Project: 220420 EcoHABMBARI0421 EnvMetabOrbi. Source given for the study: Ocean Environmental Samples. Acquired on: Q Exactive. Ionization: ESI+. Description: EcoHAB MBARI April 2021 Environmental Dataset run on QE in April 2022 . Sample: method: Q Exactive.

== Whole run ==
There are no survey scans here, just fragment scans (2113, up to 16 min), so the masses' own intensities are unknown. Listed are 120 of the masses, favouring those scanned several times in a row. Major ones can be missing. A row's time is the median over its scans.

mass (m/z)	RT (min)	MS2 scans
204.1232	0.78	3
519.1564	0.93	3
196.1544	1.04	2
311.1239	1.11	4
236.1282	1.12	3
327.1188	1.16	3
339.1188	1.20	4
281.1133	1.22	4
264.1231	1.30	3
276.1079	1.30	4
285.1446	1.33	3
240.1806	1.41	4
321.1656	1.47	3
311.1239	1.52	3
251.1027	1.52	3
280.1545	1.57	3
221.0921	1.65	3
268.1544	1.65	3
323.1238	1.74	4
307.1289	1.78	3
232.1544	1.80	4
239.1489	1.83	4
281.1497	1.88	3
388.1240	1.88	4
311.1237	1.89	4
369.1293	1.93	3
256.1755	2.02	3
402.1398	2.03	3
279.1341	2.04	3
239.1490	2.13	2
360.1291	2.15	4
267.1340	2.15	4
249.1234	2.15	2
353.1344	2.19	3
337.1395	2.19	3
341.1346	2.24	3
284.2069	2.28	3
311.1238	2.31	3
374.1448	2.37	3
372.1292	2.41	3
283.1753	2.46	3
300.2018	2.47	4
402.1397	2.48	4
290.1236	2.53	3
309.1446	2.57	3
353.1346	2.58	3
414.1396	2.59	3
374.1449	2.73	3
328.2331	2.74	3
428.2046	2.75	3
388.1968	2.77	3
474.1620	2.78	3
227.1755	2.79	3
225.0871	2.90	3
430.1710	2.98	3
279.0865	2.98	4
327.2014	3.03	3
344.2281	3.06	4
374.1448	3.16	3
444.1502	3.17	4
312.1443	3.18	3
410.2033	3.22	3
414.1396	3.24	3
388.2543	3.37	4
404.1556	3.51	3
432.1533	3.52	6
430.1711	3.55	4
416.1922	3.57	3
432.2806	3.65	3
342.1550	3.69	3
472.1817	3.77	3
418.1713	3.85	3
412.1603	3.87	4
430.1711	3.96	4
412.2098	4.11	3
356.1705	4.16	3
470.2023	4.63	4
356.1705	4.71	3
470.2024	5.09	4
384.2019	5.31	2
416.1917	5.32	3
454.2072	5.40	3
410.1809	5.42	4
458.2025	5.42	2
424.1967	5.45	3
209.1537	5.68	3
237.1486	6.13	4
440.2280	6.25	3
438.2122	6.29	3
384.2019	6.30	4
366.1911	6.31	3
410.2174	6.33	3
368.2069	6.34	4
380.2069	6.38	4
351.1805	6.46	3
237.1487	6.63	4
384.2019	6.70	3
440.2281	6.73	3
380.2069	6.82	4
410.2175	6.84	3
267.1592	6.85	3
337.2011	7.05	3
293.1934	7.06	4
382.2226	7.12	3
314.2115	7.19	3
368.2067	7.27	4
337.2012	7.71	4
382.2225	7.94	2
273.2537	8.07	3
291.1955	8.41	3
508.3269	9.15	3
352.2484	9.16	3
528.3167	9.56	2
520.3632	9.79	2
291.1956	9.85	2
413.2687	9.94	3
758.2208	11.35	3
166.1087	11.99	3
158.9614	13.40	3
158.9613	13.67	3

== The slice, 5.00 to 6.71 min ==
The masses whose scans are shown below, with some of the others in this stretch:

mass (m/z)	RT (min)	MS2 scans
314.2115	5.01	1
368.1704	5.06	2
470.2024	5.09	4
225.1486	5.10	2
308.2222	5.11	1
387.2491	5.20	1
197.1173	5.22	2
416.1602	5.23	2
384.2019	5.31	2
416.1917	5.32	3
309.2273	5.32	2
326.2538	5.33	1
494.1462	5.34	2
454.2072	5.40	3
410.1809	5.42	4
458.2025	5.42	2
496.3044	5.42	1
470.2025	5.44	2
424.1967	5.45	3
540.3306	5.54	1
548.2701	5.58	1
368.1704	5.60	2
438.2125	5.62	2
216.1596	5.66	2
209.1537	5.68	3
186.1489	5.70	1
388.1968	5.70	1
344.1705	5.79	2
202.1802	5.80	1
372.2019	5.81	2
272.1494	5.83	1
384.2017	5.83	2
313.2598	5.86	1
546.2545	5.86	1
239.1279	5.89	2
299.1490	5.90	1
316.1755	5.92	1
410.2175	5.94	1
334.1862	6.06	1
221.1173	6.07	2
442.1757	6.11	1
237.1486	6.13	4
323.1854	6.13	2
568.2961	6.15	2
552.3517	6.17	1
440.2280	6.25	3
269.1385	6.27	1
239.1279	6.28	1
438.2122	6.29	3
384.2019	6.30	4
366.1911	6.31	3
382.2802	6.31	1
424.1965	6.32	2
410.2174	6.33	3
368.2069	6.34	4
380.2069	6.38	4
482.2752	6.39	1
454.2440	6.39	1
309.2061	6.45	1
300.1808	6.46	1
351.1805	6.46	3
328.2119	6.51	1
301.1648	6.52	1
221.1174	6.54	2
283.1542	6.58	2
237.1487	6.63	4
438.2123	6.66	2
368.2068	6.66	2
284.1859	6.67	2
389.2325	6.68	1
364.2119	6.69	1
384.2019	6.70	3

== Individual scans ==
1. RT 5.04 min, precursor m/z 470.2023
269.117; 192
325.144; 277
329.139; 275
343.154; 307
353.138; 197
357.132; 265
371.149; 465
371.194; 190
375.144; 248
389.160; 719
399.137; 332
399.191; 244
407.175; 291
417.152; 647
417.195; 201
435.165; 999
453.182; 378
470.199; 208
Likely formula C22H28O10 ([M+NH4]+, ion C22H32NO10+).
Peak formulas, by exact mass: m/z 325.144 C20H21O4+; m/z 329.139 C19H21O5+; m/z 343.154 C20H23O5+; m/z 353.138 C21H21O5+; m/z 371.149 C21H23O6+; m/z 371.194 C18H29NO7+•; m/z 375.144 C20H23O7+; m/z 389.160 C21H25O7+; m/z 435.165 C22H27O9+ (H2O + NH3 lost); m/z 470.199 C22H32NO10+ (precursor)

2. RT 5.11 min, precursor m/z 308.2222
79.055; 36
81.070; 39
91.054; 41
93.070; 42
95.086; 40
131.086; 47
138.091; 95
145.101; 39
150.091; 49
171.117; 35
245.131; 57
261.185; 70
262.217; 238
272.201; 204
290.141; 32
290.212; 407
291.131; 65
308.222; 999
Ion formula C18H30NO3+; adduct and structure open.
Peak formulas, by exact mass: m/z 79.055 C6H7+; m/z 81.070 C6H9+; m/z 91.054 C7H7+; m/z 93.070 C7H9+; m/z 95.086 C7H11+; m/z 131.086 C10H11+ (C8H19NO3 lost); m/z 138.091 C8H12NO+ (C10H18O2 lost); m/z 145.101 C11H13+ (C7H17NO3 lost); m/z 150.091 C9H12NO+ (C9H18O2 lost); m/z 261.185 C17H25O2+ (CH5NO lost); m/z 262.217 C17H28NO+ (CH2O2 lost); m/z 272.201 C18H26NO+ (2 H2O lost); m/z 290.212 C18H28NO2+ (H2O lost); m/z 308.222 C18H30NO3+ (precursor)

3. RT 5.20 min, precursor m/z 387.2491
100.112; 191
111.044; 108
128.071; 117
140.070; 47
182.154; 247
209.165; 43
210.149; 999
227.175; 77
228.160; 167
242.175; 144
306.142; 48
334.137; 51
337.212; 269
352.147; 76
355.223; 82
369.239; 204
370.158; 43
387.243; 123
Likely formula C19H34N2O6 ([M+H]+, ion C19H35N2O6+).
Peak formulas, by exact mass: m/z 100.112 C6H14N+; m/z 111.044 C6H7O2+; m/z 128.071 C6H10NO2+; m/z 140.070 C7H10NO2+; m/z 182.154 C11H20NO+; m/z 209.165 C12H21N2O+ (C7H14O5 lost); m/z 210.149 C12H20NO2+ (C7H15NO4 lost); m/z 227.175 C12H23N2O2+ (C7H12O4 lost); m/z 228.160 C12H22NO3+ (C7H13NO3 lost); m/z 242.175 C13H24NO3+ (C6H11NO3 lost); m/z 337.212 C18H29N2O4+; m/z 355.223 C18H31N2O5+ (CH4O lost); m/z 369.239 C19H33N2O5+ (H2O lost)

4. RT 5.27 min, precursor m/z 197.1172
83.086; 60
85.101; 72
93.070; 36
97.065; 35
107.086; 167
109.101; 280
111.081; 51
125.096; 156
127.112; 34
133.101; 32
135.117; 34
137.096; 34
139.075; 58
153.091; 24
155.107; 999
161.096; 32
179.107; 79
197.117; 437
Ion formula C11H17O3+; adduct and structure open.
Peak formulas, by exact mass: m/z 83.086 C6H11+ (C5H6O3 lost); m/z 85.101 C6H13+ (C5H4O3 lost); m/z 107.086 C8H11+ (C3H6O3 lost); m/z 109.101 C8H13+ (C3H4O3 lost); m/z 111.081 C7H11O+ (C4H6O2 lost); m/z 125.096 C8H13O+ (C3H4O2 lost); m/z 139.075 C8H11O2+ (C3H6O lost); m/z 155.107 C9H15O2+ (C2H2O lost); m/z 179.107 C11H15O2+ (H2O lost); m/z 197.117 C11H17O3+ (precursor)

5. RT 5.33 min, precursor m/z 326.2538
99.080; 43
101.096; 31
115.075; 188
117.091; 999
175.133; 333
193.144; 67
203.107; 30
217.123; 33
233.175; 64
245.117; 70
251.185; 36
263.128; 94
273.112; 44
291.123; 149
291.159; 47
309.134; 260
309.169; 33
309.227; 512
Likely formula C15H32O6 ([M+NH4]+, ion C15H36NO6+). Class: Organooxygen compounds.
Peak formulas, by exact mass: m/z 99.080 C6H11O+; m/z 115.075 C6H11O2+; m/z 117.091 C6H13O2+; m/z 175.133 C9H19O3+; m/z 193.144 C9H21O4+ (C6H15NO2 lost); m/z 233.175 C12H25O4+; m/z 309.227 C15H33O6+ (NH3 lost)

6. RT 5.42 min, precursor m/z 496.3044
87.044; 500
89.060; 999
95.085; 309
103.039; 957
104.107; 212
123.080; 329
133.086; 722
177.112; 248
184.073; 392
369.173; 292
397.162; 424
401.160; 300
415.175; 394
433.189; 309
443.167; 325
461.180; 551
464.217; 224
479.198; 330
Best ion formula, uncertain: C23H47NO8P+. The call may need more than this one scan.
Peak formulas, by exact mass: m/z 87.044 C4H7O2+; m/z 89.060 C4H9O2+; m/z 95.085 C7H11+; m/z 103.039 C4H7O3+; m/z 104.107 C5H14NO+; m/z 123.080 C8H11O+; m/z 133.086 C6H13O3+; m/z 177.112 C8H17O4+; m/z 184.073 C5H15NO4P+

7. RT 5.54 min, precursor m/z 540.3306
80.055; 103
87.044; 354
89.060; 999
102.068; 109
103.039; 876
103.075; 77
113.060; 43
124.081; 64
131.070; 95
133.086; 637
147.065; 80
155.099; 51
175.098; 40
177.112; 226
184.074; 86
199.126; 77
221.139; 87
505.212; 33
Small ions: 147.065 C6H11O4+, 133.086 C6H13O3+, 131.070 C6H11O3+, 103.075 C5H11O2+, 103.039 C4H7O3+, 89.060 C4H9O2+, 87.044 C4H7O2+. Ranked ion formulas (unconfirmed): C25H51NO9P+, score 0.23.

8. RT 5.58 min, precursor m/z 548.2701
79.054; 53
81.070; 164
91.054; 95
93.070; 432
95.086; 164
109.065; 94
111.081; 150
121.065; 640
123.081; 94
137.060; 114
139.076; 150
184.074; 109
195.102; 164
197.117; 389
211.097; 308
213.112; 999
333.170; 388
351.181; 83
Likely formula C25H38O12 ([M+NH4]+, ion C25H42NO12+).
Peak formulas, by exact mass: m/z 79.054 C6H7+; m/z 81.070 C6H9+; m/z 91.054 C7H7+; m/z 93.070 C7H9+; m/z 95.086 C7H11+; m/z 109.065 C7H9O+; m/z 111.081 C7H11O+; m/z 121.065 C8H9O+; m/z 123.081 C8H11O+; m/z 137.060 C8H9O2+; m/z 139.076 C8H11O2+; m/z 195.102 C11H15O3+; m/z 197.117 C11H17O3+; m/z 211.097 C11H15O4+; m/z 213.112 C11H17O4+; m/z 351.181 C19H27O6+ (C6H15NO6 lost)

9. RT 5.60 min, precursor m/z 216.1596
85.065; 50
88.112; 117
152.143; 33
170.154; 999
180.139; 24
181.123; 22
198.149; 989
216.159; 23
Likely formula C11H21NO3 ([M+H]+, ion C11H22NO3+). Class: Fatty Acyls.
Ranked candidates for C11H21NO3 [M+H]+: 6-oxo-6-(pentylamino)hexanoic acid, CCCCCNC(=O)CCCCC(=O)O 39%; 6-(3-methylbutylamino)-6-oxohexanoic acid, CC(C)CCNC(=O)CCCCC(=O)O 19%; 6-(2-methylbutylamino)-6-oxohexanoic acid, CCC(C)CNC(=O)CCCCC(=O)O 9%; not listed 33%
Peak formulas, by exact mass: m/z 85.065 C5H9O+ (C6H13NO2 lost); m/z 88.112 C5H14N+ (C6H8O3 lost); m/z 170.154 C10H20NO+ (CH2O2 lost); m/z 198.149 C11H20NO2+ (H2O lost); m/z 216.159 C11H22NO3+ (precursor)

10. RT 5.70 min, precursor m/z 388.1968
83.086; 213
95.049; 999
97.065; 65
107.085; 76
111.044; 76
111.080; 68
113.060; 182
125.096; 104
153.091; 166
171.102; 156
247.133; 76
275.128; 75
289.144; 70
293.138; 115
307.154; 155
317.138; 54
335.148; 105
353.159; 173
Likely formula C18H26O8 ([M+NH4]+, ion C18H30NO8+).
Peak formulas, by exact mass: m/z 83.086 C6H11+; m/z 95.049 C6H7O+; m/z 97.065 C6H9O+; m/z 107.085 C8H11+; m/z 111.044 C6H7O2+; m/z 111.080 C7H11O+; m/z 113.060 C6H9O2+; m/z 125.096 C8H13O+; m/z 153.091 C9H13O2+; m/z 171.102 C9H15O3+; m/z 247.133 C15H19O3+; m/z 275.128 C16H19O4+; m/z 289.144 C17H21O4+; m/z 293.138 C16H21O5+; m/z 307.154 C17H23O5+; m/z 317.138 C18H21O5+; m/z 353.159 C18H25O7+ (H2O + NH3 lost)

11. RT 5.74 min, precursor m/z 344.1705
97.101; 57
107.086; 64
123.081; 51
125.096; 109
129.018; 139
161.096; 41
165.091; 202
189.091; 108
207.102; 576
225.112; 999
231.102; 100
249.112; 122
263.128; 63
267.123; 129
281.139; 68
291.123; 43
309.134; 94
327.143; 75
Likely formula C16H22O7 ([M+NH4]+, ion C16H26NO7+).
Peak formulas, by exact mass: m/z 97.101 C7H13+; m/z 107.086 C8H11+; m/z 123.081 C8H11O+; m/z 125.096 C8H13O+; m/z 129.018 C5H5O4+; m/z 161.096 C11H13O+ (C5H13NO6 lost); m/z 165.091 C10H13O2+ (C6H13NO5 lost); m/z 189.091 C12H13O2+; m/z 207.102 C12H15O3+ (C4H11NO4 lost); m/z 225.112 C12H17O4+ (C4H9NO3 lost); m/z 231.102 C14H15O3+; m/z 249.112 C14H17O4+; m/z 263.128 C15H19O4+; m/z 267.123 C14H19O5+ (C2H7NO2 lost); m/z 281.139 C15H21O5+ (CH5NO2 lost); m/z 291.123 C16H19O5+ (2 H2O + NH3 lost); m/z 309.134 C16H21O6+ (H2O + NH3 lost); m/z 327.143 C16H23O7+ (NH3 lost)

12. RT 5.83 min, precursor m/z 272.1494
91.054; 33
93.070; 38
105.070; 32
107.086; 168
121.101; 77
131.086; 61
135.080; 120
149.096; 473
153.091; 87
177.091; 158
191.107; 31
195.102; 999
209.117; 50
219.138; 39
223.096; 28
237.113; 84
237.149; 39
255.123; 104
Ion formula C13H22NO5+; adduct and structure open.
Peak formulas, by exact mass: m/z 107.086 C8H11+ (C5H11NO5 lost); m/z 121.101 C9H13+ (C4H9NO5 lost); m/z 131.086 C10H11+; m/z 135.080 C9H11O+ (C4H11NO4 lost); m/z 149.096 C10H13O+ (C3H9NO4 lost); m/z 153.091 C9H13O2+ (C4H9NO3 lost); m/z 177.091 C11H13O2+; m/z 195.102 C11H15O3+ (C2H7NO2 lost); m/z 209.117 C12H17O3+ (CH5NO2 lost); m/z 237.113 C13H17O4+ (H2O + NH3 lost); m/z 255.123 C13H19O5+ (NH3 lost)

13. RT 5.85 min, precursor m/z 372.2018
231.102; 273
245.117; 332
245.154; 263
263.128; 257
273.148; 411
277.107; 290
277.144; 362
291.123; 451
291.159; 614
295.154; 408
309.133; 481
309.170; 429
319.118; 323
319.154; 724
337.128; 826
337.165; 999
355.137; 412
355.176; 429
Likely formula C18H26O7 ([M+NH4]+, ion C18H30NO7+).
Peak formulas, by exact mass: m/z 245.117 C15H17O3+; m/z 245.154 C16H21O2+; m/z 263.128 C15H19O4+; m/z 273.148 C17H21O3+; m/z 277.107 C15H17O5+; m/z 277.144 C16H21O4+; m/z 291.123 C16H19O5+; m/z 291.159 C17H23O4+; m/z 295.154 C16H23O5+ (C2H7NO2 lost); m/z 309.133 C16H21O6+; m/z 309.170 C17H25O5+ (CH5NO2 lost); m/z 319.154 C18H23O5+ (2 H2O + NH3 lost); m/z 337.165 C18H25O6+ (H2O + NH3 lost); m/z 355.176 C18H27O7+ (NH3 lost)

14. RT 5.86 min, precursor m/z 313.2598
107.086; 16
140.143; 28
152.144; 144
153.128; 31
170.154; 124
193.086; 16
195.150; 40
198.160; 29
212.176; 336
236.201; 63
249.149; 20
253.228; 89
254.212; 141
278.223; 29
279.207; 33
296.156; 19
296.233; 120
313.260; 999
Likely formula C16H32N4O2 ([M+H]+, ion C16H33N4O2+).
Peak formulas, by exact mass: m/z 107.086 C8H11+; m/z 140.143 C9H18N+ (C7H15N3O2 lost); m/z 152.144 C10H18N+ (C6H15N3O2 lost); m/z 153.128 C10H17O+ (C6H16N4O lost); m/z 170.154 C10H20NO+ (C6H13N3O lost); m/z 195.150 C11H19N2O+ (C5H14N2O lost); m/z 198.160 C10H20N3O+ (C6H13NO lost); m/z 212.176 C11H22N3O+ (C5H11NO lost); m/z 236.201 C15H26NO+ (CH7N3O lost); m/z 253.228 C15H29N2O+ (CH4N2O lost); m/z 254.212 C15H28NO2+ (CH5N3 lost); m/z 278.223 C16H28N3O+ (H2O + NH3 lost); m/z 296.233 C16H30N3O2+ (NH3 lost); m/z 313.260 C16H33N4O2+ (precursor)

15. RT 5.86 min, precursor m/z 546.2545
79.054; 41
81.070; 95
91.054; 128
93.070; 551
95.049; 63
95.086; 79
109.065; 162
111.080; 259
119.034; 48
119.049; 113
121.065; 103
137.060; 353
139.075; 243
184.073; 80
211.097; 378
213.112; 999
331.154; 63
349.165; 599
Likely formula C25H36O12 ([M+NH4]+, ion C25H40NO12+).
Peak formulas, by exact mass: m/z 79.054 C6H7+; m/z 81.070 C6H9+; m/z 91.054 C7H7+; m/z 93.070 C7H9+; m/z 95.049 C6H7O+; m/z 95.086 C7H11+; m/z 109.065 C7H9O+; m/z 111.080 C7H11O+; m/z 119.034 C4H7O4+; m/z 119.049 C8H7O+; m/z 121.065 C8H9O+; m/z 137.060 C8H9O2+; m/z 139.075 C8H11O2+; m/z 211.097 C11H15O4+; m/z 213.112 C11H17O4+; m/z 349.165 C19H25O6+ (C6H15NO6 lost)

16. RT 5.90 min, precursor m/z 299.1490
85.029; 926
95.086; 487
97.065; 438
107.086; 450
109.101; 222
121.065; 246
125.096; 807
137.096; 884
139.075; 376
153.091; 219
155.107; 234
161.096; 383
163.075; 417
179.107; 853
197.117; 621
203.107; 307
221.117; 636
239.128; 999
Likely formula C15H22O6 ([M+H]+, ion C15H23O6+).
Peak formulas, by exact mass: m/z 85.029 C4H5O2+; m/z 95.086 C7H11+; m/z 97.065 C6H9O+; m/z 107.086 C8H11+ (C7H12O6 lost); m/z 109.101 C8H13+ (C7H10O6 lost); m/z 121.065 C8H9O+ (C7H14O5 lost); m/z 125.096 C8H13O+ (C7H10O5 lost); m/z 137.096 C9H13O+ (C6H10O5 lost); m/z 139.075 C8H11O2+ (C7H12O4 lost); m/z 153.091 C9H13O2+ (C6H10O4 lost); m/z 155.107 C9H15O2+ (C6H8O4 lost); m/z 161.096 C11H13O+ (C4H10O5 lost); m/z 163.075 C10H11O2+ (C5H12O4 lost); m/z 179.107 C11H15O2+ (C4H8O4 lost); m/z 197.117 C11H17O3+ (C4H6O3 lost); m/z 203.107 C13H15O2+; m/z 221.117 C13H17O3+ (C2H6O3 lost); m/z 239.128 C13H19O4+ (C2H4O2 lost)

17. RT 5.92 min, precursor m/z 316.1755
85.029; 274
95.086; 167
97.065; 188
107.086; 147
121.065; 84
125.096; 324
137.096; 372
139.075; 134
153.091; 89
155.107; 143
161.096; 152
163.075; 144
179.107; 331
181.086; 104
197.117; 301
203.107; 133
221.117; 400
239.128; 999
Appears at about the same time as scan 16, and the two masses fit one molecule, C15H22O6, as [M+H]+ there and [M+NH4]+ here. That would make the ion C15H26NO6+.
Peak formulas, by exact mass: m/z 85.029 C4H5O2+; m/z 95.086 C7H11+; m/z 97.065 C6H9O+; m/z 107.086 C8H11+; m/z 121.065 C8H9O+ (C7H17NO5 lost); m/z 125.096 C8H13O+ (C7H13NO5 lost); m/z 137.096 C9H13O+ (C6H13NO5 lost); m/z 139.075 C8H11O2+ (C7H15NO4 lost); m/z 153.091 C9H13O2+ (C6H13NO4 lost); m/z 155.107 C9H15O2+ (C6H11NO4 lost); m/z 161.096 C11H13O+; m/z 163.075 C10H11O2+; m/z 179.107 C11H15O2+ (C4H11NO4 lost); m/z 181.086 C10H13O3+ (C5H13NO3 lost); m/z 197.117 C11H17O3+ (C4H9NO3 lost); m/z 203.107 C13H15O2+; m/z 221.117 C13H17O3+; m/z 239.128 C13H19O4+ (C2H7NO2 lost)

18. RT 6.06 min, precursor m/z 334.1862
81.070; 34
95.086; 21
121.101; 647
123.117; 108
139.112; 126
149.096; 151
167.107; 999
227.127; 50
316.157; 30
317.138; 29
Likely formula C15H24O7 ([M+NH4]+, ion C15H28NO7+).
Peak formulas, by exact mass: m/z 121.101 C9H13+; m/z 123.117 C9H15+; m/z 139.112 C9H15O+ (C6H13NO6 lost); m/z 149.096 C10H13O+; m/z 167.107 C10H15O2+ (C5H13NO5 lost); m/z 227.127 C12H19O4+ (C3H9NO3 lost)

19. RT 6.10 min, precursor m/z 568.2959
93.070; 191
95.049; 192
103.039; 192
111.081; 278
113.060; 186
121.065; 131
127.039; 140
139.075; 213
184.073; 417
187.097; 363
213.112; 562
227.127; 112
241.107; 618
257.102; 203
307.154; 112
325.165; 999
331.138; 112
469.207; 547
Small ions: 139.075 C8H11O2+, 127.039 C6H7O3+, 121.065 C8H9O+, 113.060 C6H9O2+, 111.081 C7H11O+, 103.039 C4H7O3+, 95.049 C6H7O+, 93.070 C7H9+.

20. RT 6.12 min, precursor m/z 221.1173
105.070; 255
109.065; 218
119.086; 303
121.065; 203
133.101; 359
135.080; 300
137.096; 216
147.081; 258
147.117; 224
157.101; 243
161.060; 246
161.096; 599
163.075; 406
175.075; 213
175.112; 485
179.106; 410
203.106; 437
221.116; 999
Mass differences fit C2H2O to 179.106, CH2O2 to 175.112, C2H4O2 to 161.096, CH2O2 + H2O to 157.101. Small ions: 157.101 C12H13+, 147.117 C11H15+, 137.096 C9H13O+, 135.080 C9H11O+, 133.101 C10H13+, 121.065 C8H9O+, 119.086 C9H11+, 109.065 C7H9O+, 105.070 C8H9+.

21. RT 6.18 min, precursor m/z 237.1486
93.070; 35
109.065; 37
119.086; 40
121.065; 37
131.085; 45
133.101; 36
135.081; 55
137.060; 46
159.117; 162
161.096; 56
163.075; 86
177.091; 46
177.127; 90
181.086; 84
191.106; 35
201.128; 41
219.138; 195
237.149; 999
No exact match. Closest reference: Zerumbone epoxide, CC1=CCCC2(C)OC2CC(C)(C)C=CC1=O ([M+H]+ 235.1693), shifted by +1.9793 (+O -CH2). So [M+H]+ of C14H20O3. The link is tentative.
Peak formulas, by exact mass: m/z 109.065 C7H9O+ (C7H12O2 lost); m/z 119.086 C9H11+ (C5H10O3 lost); m/z 121.065 C8H9O+ (C6H12O2 lost); m/z 131.085 C10H11+ (C4H10O3 lost); m/z 133.101 C10H13+ (C4H8O3 lost); m/z 135.081 C9H11O+ (C5H10O2 lost); m/z 137.060 C8H9O2+ (C6H12O lost); m/z 159.117 C12H15+ (C2H6O3 lost); m/z 161.096 C11H13O+ (C3H8O2 lost); m/z 163.075 C10H11O2+ (C4H10O lost); m/z 177.091 C11H13O2+ (C3H8O lost); m/z 177.127 C12H17O+ (C2H4O2 lost); m/z 181.086 C10H13O3+ (C4H8 lost); m/z 191.106 C12H15O2+ (C2H6O lost); m/z 201.128 C14H17O+ (2 H2O lost); m/z 219.138 C14H19O2+ (H2O lost); m/z 237.149 C14H21O3+ (precursor)

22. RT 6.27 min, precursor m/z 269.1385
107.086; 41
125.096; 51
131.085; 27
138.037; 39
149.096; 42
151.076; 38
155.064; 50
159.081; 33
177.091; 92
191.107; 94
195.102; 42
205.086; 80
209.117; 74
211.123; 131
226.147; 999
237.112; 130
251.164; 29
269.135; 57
Likely formula C14H20O5 ([M+H]+, ion C14H21O5+). Much of the strong signal is not assigned to this ion.

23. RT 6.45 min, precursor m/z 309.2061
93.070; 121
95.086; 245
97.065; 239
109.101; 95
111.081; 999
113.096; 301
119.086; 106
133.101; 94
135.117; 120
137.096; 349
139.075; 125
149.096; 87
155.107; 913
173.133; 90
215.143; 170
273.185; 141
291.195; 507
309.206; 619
Ion formula C18H29O4+; adduct and structure open.
Peak formulas, by exact mass: m/z 93.070 C7H9+; m/z 95.086 C7H11+; m/z 97.065 C6H9O+; m/z 109.101 C8H13+; m/z 111.081 C7H11O+ (C11H18O3 lost); m/z 113.096 C7H13O+ (C11H16O3 lost); m/z 119.086 C9H11+ (C9H18O4 lost); m/z 133.101 C10H13+ (C8H16O4 lost); m/z 135.117 C10H15+ (C8H14O4 lost); m/z 137.096 C9H13O+ (C9H16O3 lost); m/z 139.075 C8H11O2+ (C10H18O2 lost); m/z 149.096 C10H13O+ (C8H16O3 lost); m/z 155.107 C9H15O2+ (C9H14O2 lost); m/z 173.133 C13H17+ (C5H12O4 lost); m/z 215.143 C15H19O+; m/z 273.185 C18H25O2+ (2 H2O lost); m/z 291.195 C18H27O3+ (H2O lost); m/z 309.206 C18H29O4+ (precursor)

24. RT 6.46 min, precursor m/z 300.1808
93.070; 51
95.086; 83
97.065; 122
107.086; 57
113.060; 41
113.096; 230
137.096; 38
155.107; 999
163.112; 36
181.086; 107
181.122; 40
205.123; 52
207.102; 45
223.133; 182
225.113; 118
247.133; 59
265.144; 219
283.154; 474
Likely formula C15H22O5 ([M+NH4]+, ion C15H26NO5+).
Peak formulas, by exact mass: m/z 93.070 C7H9+; m/z 95.086 C7H11+; m/z 97.065 C6H9O+; m/z 107.086 C8H11+ (C7H15NO5 lost); m/z 113.060 C6H9O2+ (C9H17NO3 lost); m/z 113.096 C7H13O+ (C8H13NO4 lost); m/z 155.107 C9H15O2+ (C6H11NO3 lost); m/z 181.086 C10H13O3+ (C5H13NO2 lost); m/z 181.122 C11H17O2+ (C4H9NO3 lost); m/z 205.123 C13H17O2+; m/z 207.102 C12H15O3+; m/z 223.133 C13H19O3+ (C2H7NO2 lost); m/z 225.113 C12H17O4+ (C3H9NO lost); m/z 247.133 C15H19O3+ (2 H2O + NH3 lost); m/z 265.144 C15H21O4+ (H2O + NH3 lost); m/z 283.154 C15H23O5+ (NH3 lost)

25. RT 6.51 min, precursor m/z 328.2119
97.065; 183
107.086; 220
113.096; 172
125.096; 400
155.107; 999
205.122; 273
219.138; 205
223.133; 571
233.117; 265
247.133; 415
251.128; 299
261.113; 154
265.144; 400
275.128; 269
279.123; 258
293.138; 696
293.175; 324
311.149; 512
Likely formula C17H26O5 ([M+NH4]+, ion C17H30NO5+).
Peak formulas, by exact mass: m/z 97.065 C6H9O+; m/z 107.086 C8H11+; m/z 113.096 C7H13O+; m/z 125.096 C8H13O+; m/z 155.107 C9H15O2+ (C8H15NO3 lost); m/z 219.138 C14H19O2+; m/z 223.133 C13H19O3+ (C4H11NO2 lost); m/z 233.117 C14H17O3+; m/z 247.133 C15H19O3+; m/z 251.128 C14H19O4+; m/z 265.144 C15H21O4+; m/z 293.175 C17H25O4+ (H2O + NH3 lost)

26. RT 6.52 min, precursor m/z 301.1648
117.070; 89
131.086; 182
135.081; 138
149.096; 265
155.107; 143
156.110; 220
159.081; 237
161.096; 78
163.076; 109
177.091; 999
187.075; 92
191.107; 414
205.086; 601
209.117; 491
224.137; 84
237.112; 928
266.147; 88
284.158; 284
Likely formula C15H24O6 ([M+H]+, ion C15H25O6+).
Peak formulas, by exact mass: m/z 117.070 C9H9+; m/z 131.086 C10H11+; m/z 135.081 C9H11O+ (C6H14O5 lost); m/z 149.096 C10H13O+ (C5H12O5 lost); m/z 155.107 C9H15O2+ (C6H10O4 lost); m/z 159.081 C11H11O+; m/z 161.096 C11H13O+; m/z 163.076 C10H11O2+; m/z 187.075 C12H11O2+; m/z 191.107 C12H15O2+; m/z 205.086 C12H13O3+; m/z 209.117 C12H17O3+ (C3H8O3 lost); m/z 237.112 C13H17O4+

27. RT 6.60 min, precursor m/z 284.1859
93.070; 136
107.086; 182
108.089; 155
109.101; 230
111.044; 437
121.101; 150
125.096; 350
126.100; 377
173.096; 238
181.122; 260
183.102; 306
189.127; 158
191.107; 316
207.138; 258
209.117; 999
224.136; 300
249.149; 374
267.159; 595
Likely formula C15H22O4 ([M+NH4]+, ion C15H26NO4+).
Peak formulas, by exact mass: m/z 93.070 C7H9+ (C8H17NO4 lost); m/z 107.086 C8H11+ (C7H15NO4 lost); m/z 109.101 C8H13+ (C7H13NO4 lost); m/z 111.044 C6H7O2+ (C9H19NO2 lost); m/z 121.101 C9H13+ (C6H13NO4 lost); m/z 125.096 C8H13O+ (C7H13NO3 lost); m/z 173.096 C12H13O+; m/z 181.122 C11H17O2+ (C4H9NO2 lost); m/z 183.102 C10H15O3+ (C5H11NO lost); m/z 189.127 C13H17O+; m/z 191.107 C12H15O2+; m/z 207.138 C13H19O2+ (C2H7NO2 lost); m/z 209.117 C12H17O3+ (C3H9NO lost); m/z 249.149 C15H21O3+ (H2O + NH3 lost); m/z 267.159 C15H23O4+ (NH3 lost)

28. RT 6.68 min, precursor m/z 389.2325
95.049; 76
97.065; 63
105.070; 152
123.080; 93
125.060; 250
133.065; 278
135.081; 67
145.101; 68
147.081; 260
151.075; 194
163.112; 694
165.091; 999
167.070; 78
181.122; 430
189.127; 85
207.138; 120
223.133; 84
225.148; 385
Best ion formula, uncertain: C23H33O5+.
Peak formulas, by exact mass: m/z 95.049 C6H7O+; m/z 97.065 C6H9O+; m/z 105.070 C8H9+; m/z 123.080 C8H11O+; m/z 125.060 C7H9O2+; m/z 133.065 C9H9O+; m/z 135.081 C9H11O+; m/z 145.101 C11H13+; m/z 147.081 C10H11O+; m/z 151.075 C9H11O2+; m/z 163.112 C11H15O+; m/z 165.091 C10H13O2+; m/z 167.070 C9H11O3+; m/z 181.122 C11H17O2+; m/z 189.127 C13H17O+; m/z 207.138 C13H19O2+ (C10H14O3 lost); m/z 223.133 C13H19O3+ (C10H14O2 lost); m/z 225.148 C13H21O3+ (C10H12O2 lost)

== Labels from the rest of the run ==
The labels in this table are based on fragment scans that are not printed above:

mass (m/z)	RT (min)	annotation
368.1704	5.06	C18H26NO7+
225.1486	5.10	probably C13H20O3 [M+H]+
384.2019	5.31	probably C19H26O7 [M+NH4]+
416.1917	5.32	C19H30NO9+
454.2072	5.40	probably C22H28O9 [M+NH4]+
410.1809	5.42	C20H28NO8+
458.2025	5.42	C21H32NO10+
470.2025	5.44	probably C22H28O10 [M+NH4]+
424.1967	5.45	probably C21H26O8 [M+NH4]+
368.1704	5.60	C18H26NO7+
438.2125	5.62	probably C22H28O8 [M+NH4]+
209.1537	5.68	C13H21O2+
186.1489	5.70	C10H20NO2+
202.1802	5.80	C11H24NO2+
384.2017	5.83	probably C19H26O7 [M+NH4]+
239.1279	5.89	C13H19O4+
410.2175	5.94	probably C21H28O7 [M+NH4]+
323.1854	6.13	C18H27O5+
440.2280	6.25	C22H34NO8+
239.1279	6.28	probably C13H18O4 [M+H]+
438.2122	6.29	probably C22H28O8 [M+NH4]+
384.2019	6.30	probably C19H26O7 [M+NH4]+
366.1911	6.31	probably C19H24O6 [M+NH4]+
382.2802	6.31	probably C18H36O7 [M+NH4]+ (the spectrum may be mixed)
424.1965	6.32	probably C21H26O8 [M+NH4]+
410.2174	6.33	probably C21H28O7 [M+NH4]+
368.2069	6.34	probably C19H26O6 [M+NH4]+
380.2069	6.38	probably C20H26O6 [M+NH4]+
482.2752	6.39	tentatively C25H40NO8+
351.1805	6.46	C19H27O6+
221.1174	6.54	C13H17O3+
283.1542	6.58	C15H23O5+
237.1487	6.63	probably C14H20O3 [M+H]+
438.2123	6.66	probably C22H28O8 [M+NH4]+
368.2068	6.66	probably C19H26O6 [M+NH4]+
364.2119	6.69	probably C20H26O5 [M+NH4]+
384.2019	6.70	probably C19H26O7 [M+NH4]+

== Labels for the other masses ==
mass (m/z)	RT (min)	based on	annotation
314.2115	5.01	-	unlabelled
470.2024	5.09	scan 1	probably C22H28O10 [M+NH4]+
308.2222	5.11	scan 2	C18H30NO3+
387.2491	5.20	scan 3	probably C19H34N2O6 [M+H]+
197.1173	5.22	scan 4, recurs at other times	C11H17O3+ (perhaps background, or a peak's tail)
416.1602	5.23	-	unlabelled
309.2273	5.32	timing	probably [M+H]+ of the molecule that gives 326.2538 (C15H32O6)
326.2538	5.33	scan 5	probably C15H32O6 [M+NH4]+
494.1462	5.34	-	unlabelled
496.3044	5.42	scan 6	tentatively C23H47NO8P+
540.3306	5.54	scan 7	unlabelled
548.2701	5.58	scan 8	probably C25H38O12 [M+NH4]+
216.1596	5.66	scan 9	probably C11H21NO3 [M+H]+
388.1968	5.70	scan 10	probably C18H26O8 [M+NH4]+
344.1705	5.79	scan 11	probably C16H22O7 [M+NH4]+
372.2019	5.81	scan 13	probably C18H26O7 [M+NH4]+
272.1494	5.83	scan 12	C13H22NO5+
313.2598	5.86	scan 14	probably C16H32N4O2 [M+H]+
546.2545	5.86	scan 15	probably C25H36O12 [M+NH4]+
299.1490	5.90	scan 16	probably C15H22O6 [M+H]+
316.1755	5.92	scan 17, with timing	probably [M+NH4]+ of the molecule that gives 299.1490 (C15H22O6)
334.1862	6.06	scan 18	probably C15H24O7 [M+NH4]+
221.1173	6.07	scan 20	unlabelled
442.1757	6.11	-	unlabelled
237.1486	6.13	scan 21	probably C14H20O3 [M+H]+
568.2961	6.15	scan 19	unlabelled
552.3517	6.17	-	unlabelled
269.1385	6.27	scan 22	probably C14H20O5 [M+H]+ (the spectrum may be mixed)
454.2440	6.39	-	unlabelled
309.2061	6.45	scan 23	C18H29O4+
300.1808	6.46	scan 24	probably C15H22O5 [M+NH4]+
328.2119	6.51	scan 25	probably C17H26O5 [M+NH4]+
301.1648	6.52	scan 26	probably C15H24O6 [M+H]+
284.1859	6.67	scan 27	probably C15H22O4 [M+NH4]+
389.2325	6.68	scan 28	tentatively C23H33O5+

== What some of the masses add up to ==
- At 5.33 min, 2 masses probably come from one molecule, C15H32O6: 326.2538 [M+NH4]+ and 309.2273 [M+H]+.
- At 5.90 min, 2 masses probably come from one molecule, C15H22O6: 299.1490 [M+H]+ and 316.1755 [M+NH4]+.